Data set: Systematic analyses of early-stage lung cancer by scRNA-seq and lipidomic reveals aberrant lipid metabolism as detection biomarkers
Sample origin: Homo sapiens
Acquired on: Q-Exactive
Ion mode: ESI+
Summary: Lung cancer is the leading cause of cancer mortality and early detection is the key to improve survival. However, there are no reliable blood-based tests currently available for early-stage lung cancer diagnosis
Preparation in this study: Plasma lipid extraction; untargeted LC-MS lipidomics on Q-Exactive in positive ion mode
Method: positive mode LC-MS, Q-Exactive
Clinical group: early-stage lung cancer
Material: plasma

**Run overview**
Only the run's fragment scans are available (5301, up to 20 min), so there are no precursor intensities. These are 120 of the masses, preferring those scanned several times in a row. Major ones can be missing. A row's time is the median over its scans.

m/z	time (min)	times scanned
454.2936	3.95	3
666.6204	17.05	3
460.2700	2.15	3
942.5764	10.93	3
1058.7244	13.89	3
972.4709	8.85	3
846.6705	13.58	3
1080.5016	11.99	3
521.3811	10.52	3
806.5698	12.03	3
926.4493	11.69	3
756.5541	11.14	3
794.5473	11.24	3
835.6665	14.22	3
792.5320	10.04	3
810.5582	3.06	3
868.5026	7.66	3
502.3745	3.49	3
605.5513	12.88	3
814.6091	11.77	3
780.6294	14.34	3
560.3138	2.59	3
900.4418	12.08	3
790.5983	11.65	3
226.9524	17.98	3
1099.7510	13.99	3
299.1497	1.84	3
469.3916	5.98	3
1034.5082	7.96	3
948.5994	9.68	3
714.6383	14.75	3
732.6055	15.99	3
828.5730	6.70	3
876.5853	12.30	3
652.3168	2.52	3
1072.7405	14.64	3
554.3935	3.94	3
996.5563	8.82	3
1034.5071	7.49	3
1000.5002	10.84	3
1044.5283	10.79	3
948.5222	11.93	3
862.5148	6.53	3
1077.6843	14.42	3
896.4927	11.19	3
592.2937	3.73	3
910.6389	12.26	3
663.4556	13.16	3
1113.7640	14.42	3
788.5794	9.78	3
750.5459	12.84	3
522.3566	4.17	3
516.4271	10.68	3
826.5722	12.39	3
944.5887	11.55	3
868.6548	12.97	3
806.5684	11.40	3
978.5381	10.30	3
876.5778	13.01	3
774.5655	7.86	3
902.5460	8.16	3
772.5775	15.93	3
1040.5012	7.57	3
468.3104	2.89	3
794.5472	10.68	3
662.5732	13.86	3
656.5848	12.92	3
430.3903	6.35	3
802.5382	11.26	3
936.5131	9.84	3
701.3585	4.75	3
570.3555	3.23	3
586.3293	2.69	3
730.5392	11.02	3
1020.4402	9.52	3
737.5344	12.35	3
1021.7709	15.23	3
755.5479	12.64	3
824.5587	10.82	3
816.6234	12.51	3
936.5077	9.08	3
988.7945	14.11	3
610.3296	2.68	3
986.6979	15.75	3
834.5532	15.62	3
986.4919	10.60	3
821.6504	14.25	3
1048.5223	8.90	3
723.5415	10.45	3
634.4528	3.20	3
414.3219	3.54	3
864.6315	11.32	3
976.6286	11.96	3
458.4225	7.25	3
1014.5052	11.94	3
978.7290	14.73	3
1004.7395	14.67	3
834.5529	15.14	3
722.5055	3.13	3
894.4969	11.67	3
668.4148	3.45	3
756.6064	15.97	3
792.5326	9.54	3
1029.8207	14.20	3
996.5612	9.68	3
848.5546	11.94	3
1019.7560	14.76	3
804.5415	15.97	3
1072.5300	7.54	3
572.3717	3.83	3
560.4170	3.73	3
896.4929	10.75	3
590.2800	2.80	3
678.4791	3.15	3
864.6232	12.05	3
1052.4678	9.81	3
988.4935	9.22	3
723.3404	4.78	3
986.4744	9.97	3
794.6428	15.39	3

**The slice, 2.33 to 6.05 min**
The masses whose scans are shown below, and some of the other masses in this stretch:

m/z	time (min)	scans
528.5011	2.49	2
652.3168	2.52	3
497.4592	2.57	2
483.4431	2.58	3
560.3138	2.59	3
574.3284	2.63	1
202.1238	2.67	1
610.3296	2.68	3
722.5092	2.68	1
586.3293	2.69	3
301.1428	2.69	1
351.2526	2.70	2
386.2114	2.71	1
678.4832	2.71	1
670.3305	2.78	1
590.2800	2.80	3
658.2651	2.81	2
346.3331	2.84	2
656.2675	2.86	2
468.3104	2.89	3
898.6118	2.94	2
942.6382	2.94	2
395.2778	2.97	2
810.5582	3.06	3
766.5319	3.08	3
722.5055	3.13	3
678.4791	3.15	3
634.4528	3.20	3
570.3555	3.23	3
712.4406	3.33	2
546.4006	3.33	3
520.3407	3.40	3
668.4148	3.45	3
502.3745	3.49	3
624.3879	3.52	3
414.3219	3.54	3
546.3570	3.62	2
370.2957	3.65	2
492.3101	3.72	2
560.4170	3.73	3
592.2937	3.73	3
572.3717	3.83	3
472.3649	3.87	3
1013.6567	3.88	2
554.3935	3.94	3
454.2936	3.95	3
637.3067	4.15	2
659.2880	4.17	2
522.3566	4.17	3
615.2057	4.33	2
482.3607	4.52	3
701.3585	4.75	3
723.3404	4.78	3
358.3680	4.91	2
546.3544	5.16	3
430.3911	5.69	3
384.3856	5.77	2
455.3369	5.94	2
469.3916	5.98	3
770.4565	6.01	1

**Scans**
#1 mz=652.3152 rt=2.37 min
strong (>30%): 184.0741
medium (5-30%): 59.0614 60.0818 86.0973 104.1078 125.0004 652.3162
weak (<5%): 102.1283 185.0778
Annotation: By mass alone: 104.1078 C5H14NO+, 86.0973 C5H12N+, 60.0818 C3H10N+, 59.0614 C2H7N2+.

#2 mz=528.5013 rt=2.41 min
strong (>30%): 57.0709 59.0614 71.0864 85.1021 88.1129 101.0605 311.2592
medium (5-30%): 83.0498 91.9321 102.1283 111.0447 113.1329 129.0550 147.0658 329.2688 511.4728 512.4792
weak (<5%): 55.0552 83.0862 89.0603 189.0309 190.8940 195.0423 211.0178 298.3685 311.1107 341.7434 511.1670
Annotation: Composition C32H66NO4+; not identified further. Class: Fatty Acyls.
Peaks:
  511.4728 C32H63O4+ (NH3 lost)
  329.2688 C19H37O4+ (C13H29N lost)
  147.0658 C6H11O4+
  129.0550 C6H9O3+
  113.1329 C8H17+
  111.0447 C6H7O2+
  101.0605 C5H9O2+
  85.1021 C6H13+
  83.0498 C5H7O+
  71.0864 C5H11+
  57.0709 C4H9+
  55.0552 C4H7+

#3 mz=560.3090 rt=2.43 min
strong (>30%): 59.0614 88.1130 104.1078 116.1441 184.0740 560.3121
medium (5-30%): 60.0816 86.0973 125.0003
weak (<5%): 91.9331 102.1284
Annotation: Tentatively the lipid LPC 18:1 (C26H52NO7P, [M+K]+).
Peaks:
  560.3121 C26H52KNO7P+ precursor
  116.1441 C7H18N+
  104.1078 C5H14NO+
  102.1284 C6H16N+
  88.1130 C5H14N+
  86.0973 C5H12N+
  60.0816 C3H10N+

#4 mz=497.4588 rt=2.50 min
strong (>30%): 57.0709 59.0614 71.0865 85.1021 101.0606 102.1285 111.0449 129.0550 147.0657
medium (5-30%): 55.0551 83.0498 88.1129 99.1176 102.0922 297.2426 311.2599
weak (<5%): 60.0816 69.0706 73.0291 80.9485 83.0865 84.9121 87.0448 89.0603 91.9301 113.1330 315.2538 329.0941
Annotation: Composition C31H61O4+; not identified further. Class: Fatty Acyls.
Peaks:
  311.2599 C19H35O3+ (C12H26O lost)
  297.2426 C18H33O3+
  147.0657 C6H11O4+
  129.0550 C6H9O3+
  111.0449 C6H7O2+
  101.0606 C5H9O2+
  99.1176 C7H15+
  85.1021 C6H13+
  83.0498 C5H7O+
  71.0865 C5H11+
  57.0709 C4H9+
  55.0551 C4H7+

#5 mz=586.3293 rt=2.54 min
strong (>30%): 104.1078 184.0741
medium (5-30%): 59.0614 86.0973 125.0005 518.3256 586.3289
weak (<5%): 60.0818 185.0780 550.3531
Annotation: By mass alone: 104.1078 C5H14NO+, 86.0973 C5H12N+, 59.0614 C2H7N2+.

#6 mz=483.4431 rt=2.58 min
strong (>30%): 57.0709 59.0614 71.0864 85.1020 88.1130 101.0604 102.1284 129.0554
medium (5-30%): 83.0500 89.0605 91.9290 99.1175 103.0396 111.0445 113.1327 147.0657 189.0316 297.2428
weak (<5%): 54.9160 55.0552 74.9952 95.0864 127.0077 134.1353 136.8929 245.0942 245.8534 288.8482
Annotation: C30H59O4+; most likely C30H58O4 as [M+H]+. No structure assigned. Class: Fatty Acyls. A better scan would help confirm this.
Structure candidates for C30H58O4 [M+H]+, most likely first:
  bis(10-methylundecyl) hexanedioate, CC(C)CCCCCCCCCOC(=O)CCCCC(=O)OCCCCCCCCCC(C)C 0.15
  didodecyl hexanedioate, CCCCCCCCCCCCOC(=O)CCCCC(=O)OCCCCCCCCCCCC 0.14
  bis(2-ethyldecyl) hexanedioate, CCCCCCCCC(CC)COC(=O)CCCCC(=O)OCC(CC)CCCCCCCC 0.04
  bis(2-butyloctyl) hexanedioate, CCCCCCC(CCCC)COC(=O)CCCCC(=O)OCC(CCCC)CCCCCC 0.04
  something else 0.63
Peaks:
  297.2428 C18H33O3+ (C12H26O lost)
  147.0657 C6H11O4+
  129.0554 C6H9O3+
  113.1327 C8H17+
  111.0445 C6H7O2+
  103.0396 C4H7O3+
  101.0604 C5H9O2+
  99.1175 C7H15+
  85.1020 C6H13+
  83.0500 C5H7O+
  71.0864 C5H11+
  57.0709 C4H9+

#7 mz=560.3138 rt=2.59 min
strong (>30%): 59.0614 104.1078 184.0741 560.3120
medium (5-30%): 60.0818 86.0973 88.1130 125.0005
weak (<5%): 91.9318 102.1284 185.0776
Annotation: By mass alone: 104.1078 C5H14NO+, 88.1130 C5H14N+, 86.0973 C5H12N+, 60.0818 C3H10N+, 59.0614 C2H7N2+.

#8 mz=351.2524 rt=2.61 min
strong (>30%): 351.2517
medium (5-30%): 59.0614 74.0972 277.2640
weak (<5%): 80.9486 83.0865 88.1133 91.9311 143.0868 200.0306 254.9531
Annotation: By mass alone: 143.0868 C11H11+, 88.1133 C5H14N+, 83.0865 C6H11+, 74.0972 C4H12N+, 59.0614 C2H7N2+.

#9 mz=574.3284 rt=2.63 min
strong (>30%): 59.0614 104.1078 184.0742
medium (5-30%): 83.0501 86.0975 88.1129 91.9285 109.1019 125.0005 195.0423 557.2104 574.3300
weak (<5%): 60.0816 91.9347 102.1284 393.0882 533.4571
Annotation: Ion formula probably C26H54ClNO8P+. A better scan would help confirm this.
Structure candidates for C26H54ClNO8P [M]+, most likely first:
  CCCCCCCCC(O)C(Cl)CCCCCCCC(=O)OC(CO)CO[P+]([O-])(O)OCC[N+](C)(C)C 0.12
  something else 0.88
Peaks:
  574.3300 C26H54ClNO8P+ precursor
  109.1019 C8H13+
  104.1078 C5H14NO+
  88.1129 C5H14N+
  86.0975 C5H12N+
  83.0501 C5H7O+

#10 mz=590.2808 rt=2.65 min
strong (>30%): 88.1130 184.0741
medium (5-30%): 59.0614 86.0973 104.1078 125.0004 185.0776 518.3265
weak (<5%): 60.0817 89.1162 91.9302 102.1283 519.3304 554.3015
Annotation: Formula candidates: C32H45KN3O3S+, score 0.63. Top candidate: [M+K]+ of C32H45N3O3S. Under C32H45KN3O3S+: fragment formulas: 125.0004 C4H6KO2+, 104.1078 C5H14NO+, 88.1130 C5H14N+, 86.0973 C5H12N+, 59.0614 C2H7N2+.

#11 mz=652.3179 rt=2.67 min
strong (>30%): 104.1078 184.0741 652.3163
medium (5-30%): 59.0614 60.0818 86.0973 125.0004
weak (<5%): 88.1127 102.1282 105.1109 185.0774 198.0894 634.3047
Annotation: By mass alone: 104.1078 C5H14NO+, 86.0973 C5H12N+, 60.0818 C3H10N+, 59.0614 C2H7N2+.

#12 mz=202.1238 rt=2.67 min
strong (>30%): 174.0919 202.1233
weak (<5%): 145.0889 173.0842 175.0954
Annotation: Tentatively 6-ethoxy-2,4-dimethylquinoline, CCOc1ccc2nc(C)cc(C)c2c1 (C13H15NO, [M+H]+). Class: Quinolines and derivatives.
Structure candidates for C13H15NO [M+H]+, most likely first:
  6-ethoxy-2,4-dimethylquinoline, CCOc1ccc2nc(C)cc(C)c2c1 0.67
  something else 0.33
Peaks:
  202.1233 C13H16NO+ precursor
  174.0919 C11H12NO+ (C2H4 lost)

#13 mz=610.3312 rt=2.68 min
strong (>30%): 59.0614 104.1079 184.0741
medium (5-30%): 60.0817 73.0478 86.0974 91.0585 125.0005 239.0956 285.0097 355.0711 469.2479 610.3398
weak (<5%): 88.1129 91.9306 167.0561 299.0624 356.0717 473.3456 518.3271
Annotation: By mass alone: 104.1079 C5H14NO+, 86.0974 C5H12N+, 60.0817 C3H10N+, 59.0614 C2H7N2+.

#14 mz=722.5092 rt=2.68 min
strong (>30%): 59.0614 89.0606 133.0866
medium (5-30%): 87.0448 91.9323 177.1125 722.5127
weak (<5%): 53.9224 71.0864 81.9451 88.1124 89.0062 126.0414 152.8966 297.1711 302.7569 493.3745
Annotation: C37H72NO12+; most likely C37H68O12 as [M+NH4]+. No structure assigned. A better scan would help confirm this.
Structure candidates for C37H68O12 [M+NH4]+, most likely first:
  CCCCCCCCCc1ccc(OCCOCCOCCOCCOCCOCCOCCOCCOCCOCCOCCO)cc1 0.36
  something else 0.64
Peaks:
  722.5127 C37H72NO12+ precursor
  493.3745 C26H53O8+
  177.1125 C8H17O4+
  133.0866 C6H13O3+
  89.0606 C4H9O2+
  87.0448 C4H7O2+

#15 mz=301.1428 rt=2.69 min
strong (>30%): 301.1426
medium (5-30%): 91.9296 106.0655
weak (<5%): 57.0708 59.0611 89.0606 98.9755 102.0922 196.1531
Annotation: By mass alone: 106.0655 C7H8N+, 89.0606 C4H9O2+, 59.0611 C2H7N2+, 57.0708 C4H9+.

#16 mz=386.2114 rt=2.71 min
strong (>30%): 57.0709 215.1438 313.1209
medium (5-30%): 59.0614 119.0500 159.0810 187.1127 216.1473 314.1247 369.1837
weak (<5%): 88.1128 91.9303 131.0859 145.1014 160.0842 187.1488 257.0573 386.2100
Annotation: By mass alone: 59.0614 C2H7N2+, 57.0709 C4H9+.

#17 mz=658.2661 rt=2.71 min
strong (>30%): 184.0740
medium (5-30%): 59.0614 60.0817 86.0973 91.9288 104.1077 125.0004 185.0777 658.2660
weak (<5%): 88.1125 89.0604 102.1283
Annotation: By mass alone: 104.1077 C5H14NO+, 86.0973 C5H12N+, 60.0817 C3H10N+, 59.0614 C2H7N2+.

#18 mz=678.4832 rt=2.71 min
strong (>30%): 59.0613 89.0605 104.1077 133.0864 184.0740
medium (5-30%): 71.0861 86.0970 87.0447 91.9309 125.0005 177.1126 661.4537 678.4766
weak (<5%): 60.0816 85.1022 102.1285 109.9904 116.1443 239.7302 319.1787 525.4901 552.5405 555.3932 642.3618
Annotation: By mass alone: 104.1077 C5H14NO+, 89.0605 C4H9O2+, 87.0447 C4H7O2+, 86.0970 C5H12N+, 71.0861 C5H11+, 59.0613 C2H7N2+.

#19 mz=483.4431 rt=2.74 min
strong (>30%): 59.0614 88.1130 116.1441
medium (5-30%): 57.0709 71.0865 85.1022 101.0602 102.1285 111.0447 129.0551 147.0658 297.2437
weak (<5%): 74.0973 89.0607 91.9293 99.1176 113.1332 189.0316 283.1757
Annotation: Composition C30H59O4+; not identified further. A better scan would help confirm this. Much of the strong signal is not assigned to this ion.

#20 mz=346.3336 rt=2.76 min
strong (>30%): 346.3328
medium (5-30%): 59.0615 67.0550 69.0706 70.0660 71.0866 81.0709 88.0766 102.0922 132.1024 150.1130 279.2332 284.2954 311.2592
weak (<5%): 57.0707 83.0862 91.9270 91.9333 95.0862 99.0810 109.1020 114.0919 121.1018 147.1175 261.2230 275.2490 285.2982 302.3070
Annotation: C20H44NO3+; most likely C20H43NO3 as [M+H]+. No structure assigned.
Structure candidates, most likely first:
  2-[2-(2-hydroxyethoxy)ethyl-tetradecylamino]ethanol, CCCCCCCCCCCCCCN(CCO)CCOCCO as [M+H]+ 0.22
  16-[bis(2-hydroxyethyl)amino]hexadecan-1-ol, OCCCCCCCCCCCCCCCCN(CCO)CCO as [M+H]+ 0.04
  15-hydroxyicosanoic acid, CCCCCC(O)CCCCCCCCCCCCCC(=O)O as [M+NH4]+ 0.03
  something else 0.71
Peaks:
  346.3328 C20H44NO3+ precursor
  302.3070 C18H40NO2+ (C2H4O lost)
  284.2954 C18H38NO+ (C2H6O2 lost)
  150.1130 C6H16NO3+ (C14H28 lost)
  147.1175 C11H15+
  132.1024 C6H14NO2+
  121.1018 C9H13+
  114.0919 C6H12NO+
  109.1020 C8H13+
  102.0922 C5H12NO+
  99.0810 C6H11O+
  95.0862 C7H11+
  88.0766 C4H10NO+
  83.0862 C6H11+
  81.0709 C6H9+
  71.0866 C5H11+
  70.0660 C4H8N+
  69.0706 C5H9+
  67.0550 C5H7+
  57.0707 C4H9+

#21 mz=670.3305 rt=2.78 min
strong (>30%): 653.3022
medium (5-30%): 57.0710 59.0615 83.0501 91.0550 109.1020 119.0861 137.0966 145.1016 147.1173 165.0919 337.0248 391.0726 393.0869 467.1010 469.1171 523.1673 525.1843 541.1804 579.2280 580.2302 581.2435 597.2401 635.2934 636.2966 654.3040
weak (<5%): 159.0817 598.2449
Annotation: The ion is best explained as C35H41FN9O4+.
Peaks:
  653.3022 C35H38FN8O4+ (NH3 lost)
  635.2934 C35H36FN8O3+ (H2O + NH3 lost)
  597.2401 C31H30FN8O4+ (C4H11N lost)
  581.2435 C31H30FN8O3+ (C4H11NO lost)
  579.2280 C33H30FN5O4+•
  541.1804 C27H22FN8O4+ (C8H19N lost)
  525.1843 C27H22FN8O3+ (C8H19NO lost)
  523.1673 C29H22FN5O4+•
  469.1171 C23H14FN8O3+
  147.1173 C11H15+
  145.1016 C11H13+
  119.0861 C9H11+
  109.1020 C8H13+
  83.0501 C5H7O+
  59.0615 C2H7N2+
  57.0710 C4H9+

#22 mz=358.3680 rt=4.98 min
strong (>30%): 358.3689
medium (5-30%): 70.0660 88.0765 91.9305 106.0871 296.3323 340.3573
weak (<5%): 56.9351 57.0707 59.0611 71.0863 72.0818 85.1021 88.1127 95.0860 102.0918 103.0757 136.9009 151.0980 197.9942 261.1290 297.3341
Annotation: Level 3: related to the [M+H]+ ion of Lauryldiethanolamine, CCCCCCCCCCCCN(CCO)CCO, with +C6H12 (+84.0939 Da). Formula C22H47NO2, [M+H]+. The formula is firmer than the structure.
Peaks:
  358.3689 C22H48NO2+ precursor
  340.3573 C22H46NO+ (H2O lost)
  296.3323 C20H42N+ (C2H6O2 lost)
  106.0871 C4H12NO2+
  102.0918 C5H12NO+
  88.0765 C4H10NO+
  85.1021 C6H13+
  72.0818 C4H10N+
  71.0863 C5H11+
  70.0660 C4H8N+
  57.0707 C4H9+

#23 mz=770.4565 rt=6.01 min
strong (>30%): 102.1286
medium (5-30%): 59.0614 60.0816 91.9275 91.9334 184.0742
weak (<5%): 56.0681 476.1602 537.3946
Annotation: By mass alone: 102.1286 C6H16N+, 60.0816 C3H10N+, 59.0614 C2H7N2+.

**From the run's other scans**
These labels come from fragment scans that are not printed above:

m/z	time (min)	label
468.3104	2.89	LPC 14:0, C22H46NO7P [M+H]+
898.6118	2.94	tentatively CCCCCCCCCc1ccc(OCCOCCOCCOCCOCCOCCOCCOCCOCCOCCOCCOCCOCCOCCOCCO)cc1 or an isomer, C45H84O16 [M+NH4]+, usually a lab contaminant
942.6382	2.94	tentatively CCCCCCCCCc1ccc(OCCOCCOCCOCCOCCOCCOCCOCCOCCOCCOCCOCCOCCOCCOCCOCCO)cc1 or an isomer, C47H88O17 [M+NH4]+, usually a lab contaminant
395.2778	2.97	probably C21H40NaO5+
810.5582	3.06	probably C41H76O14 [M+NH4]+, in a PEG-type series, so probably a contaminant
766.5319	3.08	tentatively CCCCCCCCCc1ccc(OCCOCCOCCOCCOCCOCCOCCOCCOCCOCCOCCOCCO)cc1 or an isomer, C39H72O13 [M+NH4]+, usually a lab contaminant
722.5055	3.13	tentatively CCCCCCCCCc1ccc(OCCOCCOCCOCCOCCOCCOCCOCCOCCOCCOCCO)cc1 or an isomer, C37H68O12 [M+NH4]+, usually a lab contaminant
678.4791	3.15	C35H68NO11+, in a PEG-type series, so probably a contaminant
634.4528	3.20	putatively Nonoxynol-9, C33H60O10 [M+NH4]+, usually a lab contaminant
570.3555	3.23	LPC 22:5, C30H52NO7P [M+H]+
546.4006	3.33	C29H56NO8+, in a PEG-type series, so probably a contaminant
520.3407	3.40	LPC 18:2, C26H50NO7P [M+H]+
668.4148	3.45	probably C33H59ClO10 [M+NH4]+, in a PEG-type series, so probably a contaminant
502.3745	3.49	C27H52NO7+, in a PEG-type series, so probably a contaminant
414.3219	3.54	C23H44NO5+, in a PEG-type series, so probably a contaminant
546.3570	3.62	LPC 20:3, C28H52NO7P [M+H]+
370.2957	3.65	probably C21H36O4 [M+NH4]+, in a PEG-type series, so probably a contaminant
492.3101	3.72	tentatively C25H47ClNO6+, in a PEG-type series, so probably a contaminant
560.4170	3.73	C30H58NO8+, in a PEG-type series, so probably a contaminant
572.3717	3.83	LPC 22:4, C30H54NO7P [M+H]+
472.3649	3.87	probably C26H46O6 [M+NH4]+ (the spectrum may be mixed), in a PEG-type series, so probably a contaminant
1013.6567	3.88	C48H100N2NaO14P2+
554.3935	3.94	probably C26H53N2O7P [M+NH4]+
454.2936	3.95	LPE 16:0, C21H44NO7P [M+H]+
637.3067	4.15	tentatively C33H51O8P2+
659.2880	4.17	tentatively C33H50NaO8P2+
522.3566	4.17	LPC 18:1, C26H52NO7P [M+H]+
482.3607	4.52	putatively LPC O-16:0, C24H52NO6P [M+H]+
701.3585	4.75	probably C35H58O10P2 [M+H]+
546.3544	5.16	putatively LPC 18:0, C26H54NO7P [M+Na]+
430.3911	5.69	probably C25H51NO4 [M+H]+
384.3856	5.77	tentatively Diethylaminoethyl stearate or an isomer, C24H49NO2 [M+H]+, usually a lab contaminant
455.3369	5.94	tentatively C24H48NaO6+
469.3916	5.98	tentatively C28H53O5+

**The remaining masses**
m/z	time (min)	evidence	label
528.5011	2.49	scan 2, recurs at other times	C32H66NO4+ (perhaps background, or a peak's tail)
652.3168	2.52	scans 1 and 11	not assigned
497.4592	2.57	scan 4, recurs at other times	C31H61O4+ (perhaps background, or a peak's tail)
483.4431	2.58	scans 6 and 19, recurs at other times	probably C30H58O4 [M+H]+ (perhaps background, or a peak's tail)
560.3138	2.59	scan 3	tentatively LPC 18:1, C26H52NO7P [M+K]+
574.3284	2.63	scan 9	tentatively C26H54ClNO8P+
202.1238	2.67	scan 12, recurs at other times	tentatively 6-ethoxy-2,4-dimethylquinoline, C13H15NO [M+H]+ (perhaps background, or a peak's tail)
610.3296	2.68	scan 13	not assigned
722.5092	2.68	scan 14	probably C37H68O12 [M+NH4]+, in a PEG-type series, so probably a contaminant
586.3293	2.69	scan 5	not assigned
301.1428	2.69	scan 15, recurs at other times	not assigned (perhaps background, or a peak's tail)
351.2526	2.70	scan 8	not assigned
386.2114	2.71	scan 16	not assigned
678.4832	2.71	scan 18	not assigned
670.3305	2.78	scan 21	C35H41FN9O4+
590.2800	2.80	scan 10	not assigned
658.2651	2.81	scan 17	not assigned
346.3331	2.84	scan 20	probably C20H43NO3 [M+H]+
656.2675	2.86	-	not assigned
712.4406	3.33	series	probably a PEG-type polymer or detergent, one of a series with steps of C2H4O
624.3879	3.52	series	probably a PEG-type polymer or detergent, one of a series with steps of C2H4O
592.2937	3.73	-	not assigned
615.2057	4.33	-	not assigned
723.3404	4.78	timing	probably [M+Na]+ of the molecule that gives 701.3585 (C35H58O10P2)
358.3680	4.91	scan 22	probably C22H47NO2 [M+H]+
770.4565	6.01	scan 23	not assigned

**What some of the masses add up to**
- At 4.75 min, 2 masses probably come from one molecule, C35H58O10P2: 701.3585 [M+H]+ and 723.3404 [M+Na]+.